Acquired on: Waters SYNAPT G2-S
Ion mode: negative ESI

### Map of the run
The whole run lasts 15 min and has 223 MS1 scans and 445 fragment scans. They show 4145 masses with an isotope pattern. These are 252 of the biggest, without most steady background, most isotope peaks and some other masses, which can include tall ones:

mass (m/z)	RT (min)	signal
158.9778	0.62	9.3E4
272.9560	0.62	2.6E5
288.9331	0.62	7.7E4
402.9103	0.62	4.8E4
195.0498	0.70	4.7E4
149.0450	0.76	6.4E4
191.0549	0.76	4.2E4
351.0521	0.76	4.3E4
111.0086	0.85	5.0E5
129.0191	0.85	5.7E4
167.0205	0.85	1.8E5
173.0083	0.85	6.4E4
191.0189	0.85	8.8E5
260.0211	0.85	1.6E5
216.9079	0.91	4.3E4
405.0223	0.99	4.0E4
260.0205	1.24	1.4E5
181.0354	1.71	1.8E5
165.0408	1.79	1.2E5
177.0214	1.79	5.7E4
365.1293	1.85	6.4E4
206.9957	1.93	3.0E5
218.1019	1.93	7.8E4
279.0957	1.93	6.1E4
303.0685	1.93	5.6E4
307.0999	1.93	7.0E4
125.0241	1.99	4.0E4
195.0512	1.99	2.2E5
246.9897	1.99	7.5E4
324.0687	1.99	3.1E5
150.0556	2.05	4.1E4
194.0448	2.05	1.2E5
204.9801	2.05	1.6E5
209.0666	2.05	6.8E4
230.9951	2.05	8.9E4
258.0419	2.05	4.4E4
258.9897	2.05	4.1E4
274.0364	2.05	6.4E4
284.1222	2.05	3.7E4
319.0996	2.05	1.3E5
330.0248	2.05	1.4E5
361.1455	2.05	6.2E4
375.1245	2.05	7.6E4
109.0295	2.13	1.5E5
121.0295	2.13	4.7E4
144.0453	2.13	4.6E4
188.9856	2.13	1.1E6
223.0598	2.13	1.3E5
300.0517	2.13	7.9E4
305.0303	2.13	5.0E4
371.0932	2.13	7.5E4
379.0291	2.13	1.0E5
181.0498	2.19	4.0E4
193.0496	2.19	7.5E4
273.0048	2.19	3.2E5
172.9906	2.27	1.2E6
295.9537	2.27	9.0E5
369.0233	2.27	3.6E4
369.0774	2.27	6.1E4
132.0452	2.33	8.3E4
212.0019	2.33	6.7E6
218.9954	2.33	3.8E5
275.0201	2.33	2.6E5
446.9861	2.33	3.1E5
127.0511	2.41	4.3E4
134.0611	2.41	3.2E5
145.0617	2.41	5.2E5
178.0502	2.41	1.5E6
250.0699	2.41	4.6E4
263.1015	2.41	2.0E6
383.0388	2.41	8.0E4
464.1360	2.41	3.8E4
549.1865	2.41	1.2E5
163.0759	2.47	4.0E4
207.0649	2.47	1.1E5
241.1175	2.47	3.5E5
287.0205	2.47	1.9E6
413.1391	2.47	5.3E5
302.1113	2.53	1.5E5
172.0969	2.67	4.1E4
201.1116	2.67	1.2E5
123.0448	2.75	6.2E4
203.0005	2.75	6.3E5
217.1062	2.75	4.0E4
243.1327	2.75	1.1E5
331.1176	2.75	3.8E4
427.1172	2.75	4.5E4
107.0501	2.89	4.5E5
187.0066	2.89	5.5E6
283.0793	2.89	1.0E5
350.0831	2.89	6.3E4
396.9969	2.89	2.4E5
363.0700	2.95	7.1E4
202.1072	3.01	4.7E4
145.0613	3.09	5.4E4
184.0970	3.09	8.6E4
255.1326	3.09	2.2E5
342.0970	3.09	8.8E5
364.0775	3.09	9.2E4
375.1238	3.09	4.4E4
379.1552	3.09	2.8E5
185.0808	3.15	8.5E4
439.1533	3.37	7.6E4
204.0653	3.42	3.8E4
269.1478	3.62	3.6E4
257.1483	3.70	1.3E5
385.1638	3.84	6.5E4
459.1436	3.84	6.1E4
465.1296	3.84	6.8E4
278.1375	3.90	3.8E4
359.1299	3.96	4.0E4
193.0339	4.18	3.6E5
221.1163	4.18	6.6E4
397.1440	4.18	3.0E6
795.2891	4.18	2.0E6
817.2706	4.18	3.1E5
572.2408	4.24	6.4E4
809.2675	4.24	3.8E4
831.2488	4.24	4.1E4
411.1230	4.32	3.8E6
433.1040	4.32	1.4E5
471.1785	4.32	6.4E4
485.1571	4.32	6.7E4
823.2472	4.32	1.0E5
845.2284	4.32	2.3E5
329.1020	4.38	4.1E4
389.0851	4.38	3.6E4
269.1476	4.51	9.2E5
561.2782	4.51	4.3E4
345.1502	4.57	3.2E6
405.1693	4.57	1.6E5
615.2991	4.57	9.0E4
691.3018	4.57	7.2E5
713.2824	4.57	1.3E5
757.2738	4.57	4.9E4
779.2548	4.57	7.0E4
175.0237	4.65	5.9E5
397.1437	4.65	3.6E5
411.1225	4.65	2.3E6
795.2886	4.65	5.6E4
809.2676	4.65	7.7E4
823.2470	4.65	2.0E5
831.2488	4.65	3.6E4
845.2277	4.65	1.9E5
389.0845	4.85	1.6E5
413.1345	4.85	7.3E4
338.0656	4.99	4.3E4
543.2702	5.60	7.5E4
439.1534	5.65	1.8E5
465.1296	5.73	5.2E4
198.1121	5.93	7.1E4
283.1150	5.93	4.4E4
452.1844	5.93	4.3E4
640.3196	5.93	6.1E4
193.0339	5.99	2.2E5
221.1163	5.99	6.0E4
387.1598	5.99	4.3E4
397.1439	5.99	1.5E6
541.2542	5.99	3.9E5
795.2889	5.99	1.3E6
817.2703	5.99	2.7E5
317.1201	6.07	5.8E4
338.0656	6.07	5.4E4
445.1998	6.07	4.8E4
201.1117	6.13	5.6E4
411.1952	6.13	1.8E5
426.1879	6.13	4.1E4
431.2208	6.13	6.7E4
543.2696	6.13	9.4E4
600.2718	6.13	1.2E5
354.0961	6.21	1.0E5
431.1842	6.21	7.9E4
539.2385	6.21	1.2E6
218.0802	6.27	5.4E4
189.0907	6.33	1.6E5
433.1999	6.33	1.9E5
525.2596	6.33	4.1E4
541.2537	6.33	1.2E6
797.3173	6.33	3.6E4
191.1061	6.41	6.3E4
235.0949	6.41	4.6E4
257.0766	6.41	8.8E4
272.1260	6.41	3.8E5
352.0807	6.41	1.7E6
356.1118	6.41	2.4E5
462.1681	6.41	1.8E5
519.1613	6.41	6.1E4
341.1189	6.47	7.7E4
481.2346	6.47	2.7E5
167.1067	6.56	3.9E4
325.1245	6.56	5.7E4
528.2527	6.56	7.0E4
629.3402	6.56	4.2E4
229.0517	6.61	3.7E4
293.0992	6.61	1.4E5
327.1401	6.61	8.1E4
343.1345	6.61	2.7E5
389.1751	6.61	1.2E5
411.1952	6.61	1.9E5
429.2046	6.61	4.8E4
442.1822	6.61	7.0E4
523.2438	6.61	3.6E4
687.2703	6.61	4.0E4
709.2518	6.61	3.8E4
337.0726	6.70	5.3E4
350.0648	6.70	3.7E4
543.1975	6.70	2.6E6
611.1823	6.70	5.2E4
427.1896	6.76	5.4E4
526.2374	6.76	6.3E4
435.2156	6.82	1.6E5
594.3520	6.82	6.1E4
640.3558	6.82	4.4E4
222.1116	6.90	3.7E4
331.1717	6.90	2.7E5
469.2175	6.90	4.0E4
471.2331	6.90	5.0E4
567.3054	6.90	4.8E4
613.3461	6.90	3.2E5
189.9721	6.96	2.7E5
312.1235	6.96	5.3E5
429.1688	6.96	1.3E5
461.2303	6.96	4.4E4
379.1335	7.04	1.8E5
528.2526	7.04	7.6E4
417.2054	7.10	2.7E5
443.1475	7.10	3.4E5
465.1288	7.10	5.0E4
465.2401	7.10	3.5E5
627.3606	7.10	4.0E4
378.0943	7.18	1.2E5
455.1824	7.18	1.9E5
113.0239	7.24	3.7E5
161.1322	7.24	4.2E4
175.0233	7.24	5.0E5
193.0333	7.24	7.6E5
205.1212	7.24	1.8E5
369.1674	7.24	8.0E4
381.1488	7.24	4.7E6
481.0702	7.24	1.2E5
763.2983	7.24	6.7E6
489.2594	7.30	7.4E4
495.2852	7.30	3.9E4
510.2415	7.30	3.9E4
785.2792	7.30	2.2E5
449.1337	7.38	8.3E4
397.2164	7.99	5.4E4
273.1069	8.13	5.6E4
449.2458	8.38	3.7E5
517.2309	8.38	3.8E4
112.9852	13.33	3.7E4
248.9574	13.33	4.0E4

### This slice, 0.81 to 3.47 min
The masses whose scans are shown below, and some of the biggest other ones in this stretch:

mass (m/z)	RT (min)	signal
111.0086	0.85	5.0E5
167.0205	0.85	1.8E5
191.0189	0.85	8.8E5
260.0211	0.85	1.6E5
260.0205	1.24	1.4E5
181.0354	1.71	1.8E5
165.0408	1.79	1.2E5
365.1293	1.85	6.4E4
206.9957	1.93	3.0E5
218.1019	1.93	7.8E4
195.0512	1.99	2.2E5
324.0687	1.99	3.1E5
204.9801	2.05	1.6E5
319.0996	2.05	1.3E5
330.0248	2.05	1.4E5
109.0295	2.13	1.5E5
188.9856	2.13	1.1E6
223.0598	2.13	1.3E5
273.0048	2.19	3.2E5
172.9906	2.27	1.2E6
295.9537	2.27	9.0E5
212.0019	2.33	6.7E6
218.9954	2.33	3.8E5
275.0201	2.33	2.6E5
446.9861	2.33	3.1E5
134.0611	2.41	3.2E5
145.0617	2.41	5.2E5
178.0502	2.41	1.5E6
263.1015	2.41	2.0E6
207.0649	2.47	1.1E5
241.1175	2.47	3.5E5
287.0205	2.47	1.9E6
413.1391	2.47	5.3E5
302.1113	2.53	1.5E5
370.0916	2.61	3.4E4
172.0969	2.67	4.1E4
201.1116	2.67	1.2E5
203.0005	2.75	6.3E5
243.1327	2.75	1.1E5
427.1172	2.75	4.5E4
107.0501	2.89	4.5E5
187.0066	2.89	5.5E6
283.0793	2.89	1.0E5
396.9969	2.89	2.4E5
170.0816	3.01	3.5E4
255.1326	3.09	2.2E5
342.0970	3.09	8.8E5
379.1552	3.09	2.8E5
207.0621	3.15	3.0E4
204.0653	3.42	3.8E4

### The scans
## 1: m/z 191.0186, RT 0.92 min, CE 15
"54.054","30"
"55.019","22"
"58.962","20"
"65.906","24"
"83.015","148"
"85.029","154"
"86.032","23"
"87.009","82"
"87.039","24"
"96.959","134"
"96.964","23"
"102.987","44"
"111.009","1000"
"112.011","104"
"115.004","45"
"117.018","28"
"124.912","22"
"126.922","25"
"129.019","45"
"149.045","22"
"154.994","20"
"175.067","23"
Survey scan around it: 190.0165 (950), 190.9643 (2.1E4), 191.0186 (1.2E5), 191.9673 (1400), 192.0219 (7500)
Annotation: C6H7O7-; most likely C6H8O7 as [M-H]-. No structure assigned. (p = 0.87).
Peak assignments: 83.015: C4H3O2- | 85.029: C4H5O2- | 87.009: C3H3O3- | 111.009: C5H3O3- loss of CH4O4 | 115.004: C4H3O4- loss of C2H4O3 | 129.019: C5H5O4- loss of CH2O3
Candidates for C6H8O7 [M-H]-, with the chance of each: Citric acid, O=C(O)CC(O)(CC(=O)O)C(=O)O: 19% | 4,5-dehydro-glucuronic acid, O=C(O)C1=C(O)C(O)C(O)C(O)O1: 3% | something else: 78%

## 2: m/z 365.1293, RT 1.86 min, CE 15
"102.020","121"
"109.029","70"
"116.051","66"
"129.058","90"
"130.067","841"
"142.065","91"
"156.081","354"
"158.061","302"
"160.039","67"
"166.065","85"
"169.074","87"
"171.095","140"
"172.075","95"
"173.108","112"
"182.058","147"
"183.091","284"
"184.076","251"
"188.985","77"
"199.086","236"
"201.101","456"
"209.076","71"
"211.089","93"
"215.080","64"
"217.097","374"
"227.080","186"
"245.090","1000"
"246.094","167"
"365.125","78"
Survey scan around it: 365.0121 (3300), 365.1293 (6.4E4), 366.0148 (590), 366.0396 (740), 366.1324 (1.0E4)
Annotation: Ranked ion formulas (unconfirmed): C16H21N4O4S-, score 0.60. If right, neutral C16H22N4O4S, [M-H]-. Assuming C16H21N4O4S-: fragments: 217.097 C12H13N2O2-, 209.076 C10H13N2OS-, 182.058 C7H8N3O3-, 173.108 C11H13N2-, 171.095 C8H15N2S-, 158.061 C10H8NO-, 156.081 C11H10N-, 142.065 C10H8N-, 130.067 C9H8N-, 116.051 C8H6N-, 109.029 C6H5O2-, 102.020 C3H4NO3-.

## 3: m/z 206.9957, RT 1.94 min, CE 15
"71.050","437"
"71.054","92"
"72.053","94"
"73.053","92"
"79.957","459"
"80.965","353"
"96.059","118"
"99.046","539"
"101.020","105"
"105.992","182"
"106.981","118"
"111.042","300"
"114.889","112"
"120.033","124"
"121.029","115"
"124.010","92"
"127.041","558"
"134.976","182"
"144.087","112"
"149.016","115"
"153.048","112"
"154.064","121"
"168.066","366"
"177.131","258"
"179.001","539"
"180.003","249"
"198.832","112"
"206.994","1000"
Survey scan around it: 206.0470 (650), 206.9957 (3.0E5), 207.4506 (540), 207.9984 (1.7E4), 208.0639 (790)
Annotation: Losses from the precursor: CO to 179.001. Ranked ion formulas (unconfirmed): C6H7O6S-, score 0.80. If right, neutral C6H8O6S, [M-H]-. Assuming C6H7O6S-: fragments: 179.001 C5H7O5S-, 134.976 C3H3O4S-, 127.041 C6H7O3-, 106.981 C2H3O3S-, 99.046 C5H7O2-, 80.965 HO3S-, 71.050 C4H7O-.

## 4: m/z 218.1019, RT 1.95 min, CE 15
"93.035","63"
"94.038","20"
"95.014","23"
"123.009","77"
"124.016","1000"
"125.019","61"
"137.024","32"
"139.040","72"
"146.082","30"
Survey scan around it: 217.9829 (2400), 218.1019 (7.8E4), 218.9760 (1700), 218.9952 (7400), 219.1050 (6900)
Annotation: [M-H]- of C9H17NO5, probably pantothenic acid, CC(C)(CO)C(O)C(=O)NCCC(=O)O. (p = 0.72).
Peak assignments: 93.035: C6H5O- | 139.040: C7H7O3-
Candidates for C9H17NO5 [M-H]-, with the chance of each: pantothenic acid, CC(C)(CO)C(O)C(=O)NCCC(=O)O: 72% | something else: 28%

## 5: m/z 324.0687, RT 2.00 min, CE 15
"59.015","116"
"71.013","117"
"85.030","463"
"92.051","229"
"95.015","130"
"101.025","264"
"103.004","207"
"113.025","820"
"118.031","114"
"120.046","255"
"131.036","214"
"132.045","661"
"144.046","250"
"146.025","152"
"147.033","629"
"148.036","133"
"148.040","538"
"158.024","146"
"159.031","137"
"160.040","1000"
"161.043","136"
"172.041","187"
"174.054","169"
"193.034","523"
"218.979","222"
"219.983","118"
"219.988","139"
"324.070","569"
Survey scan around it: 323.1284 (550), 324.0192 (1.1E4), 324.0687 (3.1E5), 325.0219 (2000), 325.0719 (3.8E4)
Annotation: Unassigned.

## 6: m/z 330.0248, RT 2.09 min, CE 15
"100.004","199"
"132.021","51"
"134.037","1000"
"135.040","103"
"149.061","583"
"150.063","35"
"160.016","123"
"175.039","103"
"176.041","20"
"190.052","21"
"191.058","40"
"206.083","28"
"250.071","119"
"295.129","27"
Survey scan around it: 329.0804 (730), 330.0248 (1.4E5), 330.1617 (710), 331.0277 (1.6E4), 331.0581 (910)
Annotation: Not annotated.

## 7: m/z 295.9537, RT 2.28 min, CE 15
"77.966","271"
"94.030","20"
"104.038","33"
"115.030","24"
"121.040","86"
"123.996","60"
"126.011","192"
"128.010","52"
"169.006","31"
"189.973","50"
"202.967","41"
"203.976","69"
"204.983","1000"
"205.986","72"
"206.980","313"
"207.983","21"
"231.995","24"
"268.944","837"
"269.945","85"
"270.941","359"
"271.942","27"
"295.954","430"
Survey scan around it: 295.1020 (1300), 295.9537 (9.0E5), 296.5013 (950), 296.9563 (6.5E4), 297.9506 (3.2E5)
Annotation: [M-H]- of C7H8ClN3O4S2: Hydrochlorothiazide, NS(=O)(=O)c1cc2c(cc1Cl)NCNS2(=O)=O. (p = 1.00).
Peak assignments: 121.040: C6H5N2O- | 123.996: C6H3ClN- | 126.011: C6H5ClN- | 128.010: C3H2N3O3- | 189.973: C6H5ClNO2S- | 204.983: C6H6ClN2O2S- loss of CHNO2S | 206.980: C6H7O4S2- loss of CClN3 | 295.954: C7H7ClN3O4S2- (precursor)
Candidates for C7H8ClN3O4S2 [M-H]-, with the chance of each: Hydrochlorothiazide, NS(=O)(=O)c1cc2c(cc1Cl)NCNS2(=O)=O: 100% | something else: 0%

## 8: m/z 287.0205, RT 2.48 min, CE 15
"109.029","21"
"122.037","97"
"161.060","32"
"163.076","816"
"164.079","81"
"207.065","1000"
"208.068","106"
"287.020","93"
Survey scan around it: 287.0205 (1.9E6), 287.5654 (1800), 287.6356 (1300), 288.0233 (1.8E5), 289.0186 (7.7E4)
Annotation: C11H11O7S-; most likely C11H12O7S as [M-H]-. No structure assigned. (p = 0.84).
Peak assignments: 163.076: C10H11O2- | 207.065: C11H11O4- loss of SO3 | 287.020: C11H11O7S- (precursor)
Candidates for C11H12O7S [M-H]-, with the chance of each: O=C1CCC(Cc2ccc(O)c(OS(=O)(=O)O)c2)O1: 6% | O=C1CCC(Cc2ccc(OS(=O)(=O)O)c(O)c2)O1: 5% | something else: 89%

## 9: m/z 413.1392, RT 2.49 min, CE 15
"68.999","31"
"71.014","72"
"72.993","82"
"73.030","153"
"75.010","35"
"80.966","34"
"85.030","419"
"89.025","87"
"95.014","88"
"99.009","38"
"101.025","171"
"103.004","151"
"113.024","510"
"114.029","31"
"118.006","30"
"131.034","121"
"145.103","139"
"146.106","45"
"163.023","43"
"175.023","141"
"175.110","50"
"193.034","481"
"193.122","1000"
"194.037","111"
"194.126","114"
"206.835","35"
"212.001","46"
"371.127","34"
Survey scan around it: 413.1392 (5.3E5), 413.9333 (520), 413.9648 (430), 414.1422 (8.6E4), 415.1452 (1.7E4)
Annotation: Ranked ion formulas (unconfirmed): C18H25N2O7S-, score 0.32.

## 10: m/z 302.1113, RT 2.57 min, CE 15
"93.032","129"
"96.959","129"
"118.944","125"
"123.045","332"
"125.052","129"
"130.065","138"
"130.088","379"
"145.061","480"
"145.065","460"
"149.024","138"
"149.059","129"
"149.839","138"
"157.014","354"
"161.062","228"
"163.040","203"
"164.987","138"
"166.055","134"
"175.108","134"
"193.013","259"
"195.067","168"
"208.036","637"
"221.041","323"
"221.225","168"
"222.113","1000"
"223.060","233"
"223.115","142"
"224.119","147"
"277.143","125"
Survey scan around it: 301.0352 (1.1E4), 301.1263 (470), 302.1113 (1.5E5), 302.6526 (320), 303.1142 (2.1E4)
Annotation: Unassigned.

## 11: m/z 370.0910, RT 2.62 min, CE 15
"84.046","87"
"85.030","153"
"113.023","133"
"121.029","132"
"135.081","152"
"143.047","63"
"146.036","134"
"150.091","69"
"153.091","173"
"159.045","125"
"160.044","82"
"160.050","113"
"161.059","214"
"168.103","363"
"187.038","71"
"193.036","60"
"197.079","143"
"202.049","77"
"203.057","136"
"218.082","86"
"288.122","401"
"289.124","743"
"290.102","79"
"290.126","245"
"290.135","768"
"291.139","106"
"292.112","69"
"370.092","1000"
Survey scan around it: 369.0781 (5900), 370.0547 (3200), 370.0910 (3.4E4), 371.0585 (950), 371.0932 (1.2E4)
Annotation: Losses from the precursor: SO3 to 290.135.

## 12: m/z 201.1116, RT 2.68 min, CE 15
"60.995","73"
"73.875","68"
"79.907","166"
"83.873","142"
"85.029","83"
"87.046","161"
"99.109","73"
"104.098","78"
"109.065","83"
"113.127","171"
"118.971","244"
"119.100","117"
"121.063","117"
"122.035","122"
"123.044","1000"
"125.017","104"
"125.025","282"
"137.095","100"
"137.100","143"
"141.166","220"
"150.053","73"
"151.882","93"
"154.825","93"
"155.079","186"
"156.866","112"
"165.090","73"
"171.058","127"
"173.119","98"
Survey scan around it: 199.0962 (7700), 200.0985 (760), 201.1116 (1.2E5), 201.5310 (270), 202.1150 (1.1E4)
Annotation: Ion formula C10H17O4-; adduct and structure open. This scan alone may not settle the call. Some main peaks are unassigned, so the spectrum may be mixed.

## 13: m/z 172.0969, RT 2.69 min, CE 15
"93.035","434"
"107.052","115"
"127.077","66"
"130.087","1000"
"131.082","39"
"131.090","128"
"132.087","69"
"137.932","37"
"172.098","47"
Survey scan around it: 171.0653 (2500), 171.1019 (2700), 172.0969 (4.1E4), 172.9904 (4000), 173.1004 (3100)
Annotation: C8H14NO3-; most likely C8H15NO3 as [M-H]-. No structure assigned. (p = 0.96).
Peak assignments: 93.035: C6H5O- | 127.077: C7H11O2- loss of CH3NO | 130.087: C6H12NO2- loss of C2H2O | 172.098: C8H14NO3- (precursor)
Candidates for C8H15NO3 [M-H]-, with the chance of each: N-acetyl-l-leucine, CC(=O)NC(CC(C)C)C(=O)O: 6% | N-acetyl-d-norleucine, CCCCC(NC(C)=O)C(=O)O: 6% | N-Acetyl-allo-isoleucine, CCC(C)C(NC(C)=O)C(=O)O: 5% | something else: 83%

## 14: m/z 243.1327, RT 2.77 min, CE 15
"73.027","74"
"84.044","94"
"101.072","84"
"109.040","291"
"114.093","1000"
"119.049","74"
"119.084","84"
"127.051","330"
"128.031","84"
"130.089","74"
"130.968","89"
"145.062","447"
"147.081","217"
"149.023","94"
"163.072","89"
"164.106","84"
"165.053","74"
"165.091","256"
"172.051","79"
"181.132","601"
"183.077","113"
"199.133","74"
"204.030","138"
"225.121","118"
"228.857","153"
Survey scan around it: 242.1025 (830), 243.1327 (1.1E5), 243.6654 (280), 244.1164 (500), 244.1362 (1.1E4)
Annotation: C11H19N2O4-; most likely C11H20N2O4 as [M-H]-. No structure assigned. This scan alone may not settle the call. (p = 0.72).
Peak assignments: 101.072: C4H9N2O- | 109.040: C5H5N2O- | 114.093: C6H12NO- | 127.051: C5H7N2O2- | 130.089: C6H12NO2- | 145.062: C5H9N2O3- loss of C6H10O | 147.081: C10H11O- | 163.072: C5H11N2O4- loss of C6H8 | 165.091: C10H13O2- loss of CH6N2O2 | 183.077: C8H11N2O3- loss of C3H8O
Candidates for C11H20N2O4 [M-H]-, with the chance of each: hexanoylglutamine, CCCCCC(=O)NC(CCC(N)=O)C(=O)O: 9% | isocaproylglutamine, CC(C)CCC(=O)NC(CCC(N)=O)C(=O)O: 7% | something else: 84%

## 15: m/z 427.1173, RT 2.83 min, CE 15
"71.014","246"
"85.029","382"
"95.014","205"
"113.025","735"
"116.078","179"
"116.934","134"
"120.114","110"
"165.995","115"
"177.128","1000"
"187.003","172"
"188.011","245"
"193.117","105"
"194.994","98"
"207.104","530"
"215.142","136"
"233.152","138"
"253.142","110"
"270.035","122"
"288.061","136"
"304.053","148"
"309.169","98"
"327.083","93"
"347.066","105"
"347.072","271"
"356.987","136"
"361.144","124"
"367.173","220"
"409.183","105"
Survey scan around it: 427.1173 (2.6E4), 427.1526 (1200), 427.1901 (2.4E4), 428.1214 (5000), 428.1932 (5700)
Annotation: Ranked ion formulas (unconfirmed): C18H23N2O8S-, score 0.23. The spectrum may be mixed.

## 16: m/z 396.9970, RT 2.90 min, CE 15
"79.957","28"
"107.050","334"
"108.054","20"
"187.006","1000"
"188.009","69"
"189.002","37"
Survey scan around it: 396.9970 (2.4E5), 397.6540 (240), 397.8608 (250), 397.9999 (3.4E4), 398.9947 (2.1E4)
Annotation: Ranked ion formulas (unconfirmed): C14H9N2O10S-, score 0.20.

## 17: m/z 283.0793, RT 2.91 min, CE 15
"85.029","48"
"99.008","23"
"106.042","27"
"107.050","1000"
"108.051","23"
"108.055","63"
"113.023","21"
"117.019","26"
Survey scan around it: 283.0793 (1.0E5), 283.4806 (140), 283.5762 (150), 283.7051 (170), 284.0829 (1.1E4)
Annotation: Best ion formula, uncertain: C11H16NaO7-. Another ion of the same compound would help confirm this. (p = 0.66).
Peak assignments: 85.029: C4H5O2- | 107.050: C7H7O-

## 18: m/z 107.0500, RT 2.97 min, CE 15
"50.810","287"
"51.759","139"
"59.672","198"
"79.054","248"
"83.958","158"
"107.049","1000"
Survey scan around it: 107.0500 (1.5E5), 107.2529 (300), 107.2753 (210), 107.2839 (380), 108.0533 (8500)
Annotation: Ion formula C7H7O-; adduct and structure open. This scan alone may not settle the call.

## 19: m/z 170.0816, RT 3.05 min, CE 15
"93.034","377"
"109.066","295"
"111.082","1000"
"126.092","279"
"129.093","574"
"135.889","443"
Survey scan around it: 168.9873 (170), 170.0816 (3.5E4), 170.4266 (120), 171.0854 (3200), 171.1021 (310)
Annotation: Best ion formula, uncertain: C8H12NO3-. (p = 0.74).
Peak assignments: 93.034: C6H5O- loss of C2H7NO2 | 109.066: C7H9O- loss of CH3NO2 | 111.082: C7H11O- loss of CHNO2 | 126.092: C7H12NO- loss of CO2
Candidates for C8H13NO3 [M-H]-, with the chance of each: 4-aminooxy-2-ethylidenehex-3-enoic acid, CC=C(C=C(CC)ON)C(=O)O: 12% | something else: 88%

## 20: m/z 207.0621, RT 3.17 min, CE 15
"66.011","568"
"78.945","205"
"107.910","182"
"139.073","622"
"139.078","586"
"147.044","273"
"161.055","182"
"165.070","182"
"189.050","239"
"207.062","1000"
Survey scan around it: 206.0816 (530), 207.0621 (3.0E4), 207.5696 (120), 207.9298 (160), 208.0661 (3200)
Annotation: Ion formula C9H12NaO4-; adduct and structure open. Another ion of the same compound would help confirm this. (p = 0.93).
Peak assignments: 139.078: C8H11O2- loss of CHNaO2 | 147.044: C7H8NaO2- loss of C2H4O2 | 207.062: C9H12NaO4- (precursor)

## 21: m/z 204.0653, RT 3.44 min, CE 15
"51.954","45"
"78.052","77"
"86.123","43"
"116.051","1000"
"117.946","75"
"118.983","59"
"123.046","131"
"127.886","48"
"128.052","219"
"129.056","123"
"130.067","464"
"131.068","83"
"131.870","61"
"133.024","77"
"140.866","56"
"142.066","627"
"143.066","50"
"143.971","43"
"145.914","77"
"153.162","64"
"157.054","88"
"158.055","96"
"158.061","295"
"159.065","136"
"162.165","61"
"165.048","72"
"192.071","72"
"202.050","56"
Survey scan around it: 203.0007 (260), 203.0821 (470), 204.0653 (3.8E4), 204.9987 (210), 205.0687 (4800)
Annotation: Ion formula C11H10NO3-; adduct and structure open. (p = 0.99). Likely class: Indoles and derivatives.
Peak assignments: 116.051: C8H6N- loss of C3H4O3 | 123.046: C7H7O2- loss of C4H3NO | 128.052: C9H6N- loss of C2H4O3 | 130.067: C9H8N- loss of C2H2O3 | 142.066: C10H8N- loss of CH2O3 | 158.061: C10H8NO- loss of CH2O2

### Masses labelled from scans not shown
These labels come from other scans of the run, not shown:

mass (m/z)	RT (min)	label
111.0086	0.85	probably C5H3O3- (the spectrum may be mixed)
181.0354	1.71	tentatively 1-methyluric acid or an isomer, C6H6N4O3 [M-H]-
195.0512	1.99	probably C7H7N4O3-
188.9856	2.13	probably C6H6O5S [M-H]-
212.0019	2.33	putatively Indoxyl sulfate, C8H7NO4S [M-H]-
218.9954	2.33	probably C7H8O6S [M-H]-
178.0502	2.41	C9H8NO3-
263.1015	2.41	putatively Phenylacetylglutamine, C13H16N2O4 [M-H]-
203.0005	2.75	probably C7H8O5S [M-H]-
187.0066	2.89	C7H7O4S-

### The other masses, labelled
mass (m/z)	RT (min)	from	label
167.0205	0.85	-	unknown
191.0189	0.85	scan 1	probably C6H8O7 [M-H]-
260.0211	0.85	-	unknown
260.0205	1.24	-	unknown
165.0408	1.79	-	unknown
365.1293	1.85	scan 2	unknown
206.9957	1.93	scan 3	unknown
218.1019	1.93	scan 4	likely pantothenic acid, C9H17NO5 [M-H]-
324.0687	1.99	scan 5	unknown
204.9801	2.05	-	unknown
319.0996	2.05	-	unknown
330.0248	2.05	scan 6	unknown
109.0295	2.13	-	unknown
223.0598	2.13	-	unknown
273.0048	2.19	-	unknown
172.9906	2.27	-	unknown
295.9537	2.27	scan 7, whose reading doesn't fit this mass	unknown
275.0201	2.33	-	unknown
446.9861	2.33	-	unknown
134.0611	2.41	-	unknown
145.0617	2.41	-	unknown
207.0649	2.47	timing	probably an in-source fragment of the molecule that gives 287.0205 (C11H12O7S)
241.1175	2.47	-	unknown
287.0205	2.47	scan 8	probably C11H12O7S [M-H]-
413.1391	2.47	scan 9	unknown
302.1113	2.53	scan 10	unknown
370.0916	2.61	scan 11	unknown
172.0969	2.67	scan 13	probably C8H15NO3 [M-H]-
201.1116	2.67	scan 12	probably C10H17O4- (the spectrum may be mixed)
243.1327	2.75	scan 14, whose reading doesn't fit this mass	unknown
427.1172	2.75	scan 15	unknown
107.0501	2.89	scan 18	probably C7H7O-
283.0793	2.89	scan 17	tentatively C11H16NaO7-
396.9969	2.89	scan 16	unknown
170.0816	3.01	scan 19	tentatively C8H12NO3-
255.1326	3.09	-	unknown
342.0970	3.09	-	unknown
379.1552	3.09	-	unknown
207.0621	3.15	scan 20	probably C9H12NaO4-
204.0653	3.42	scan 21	C11H10NO3-

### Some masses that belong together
- At 2.47 min, 2 masses probably come from one molecule, C11H12O7S: 287.0205 [M-H]- and 207.0649 fragment.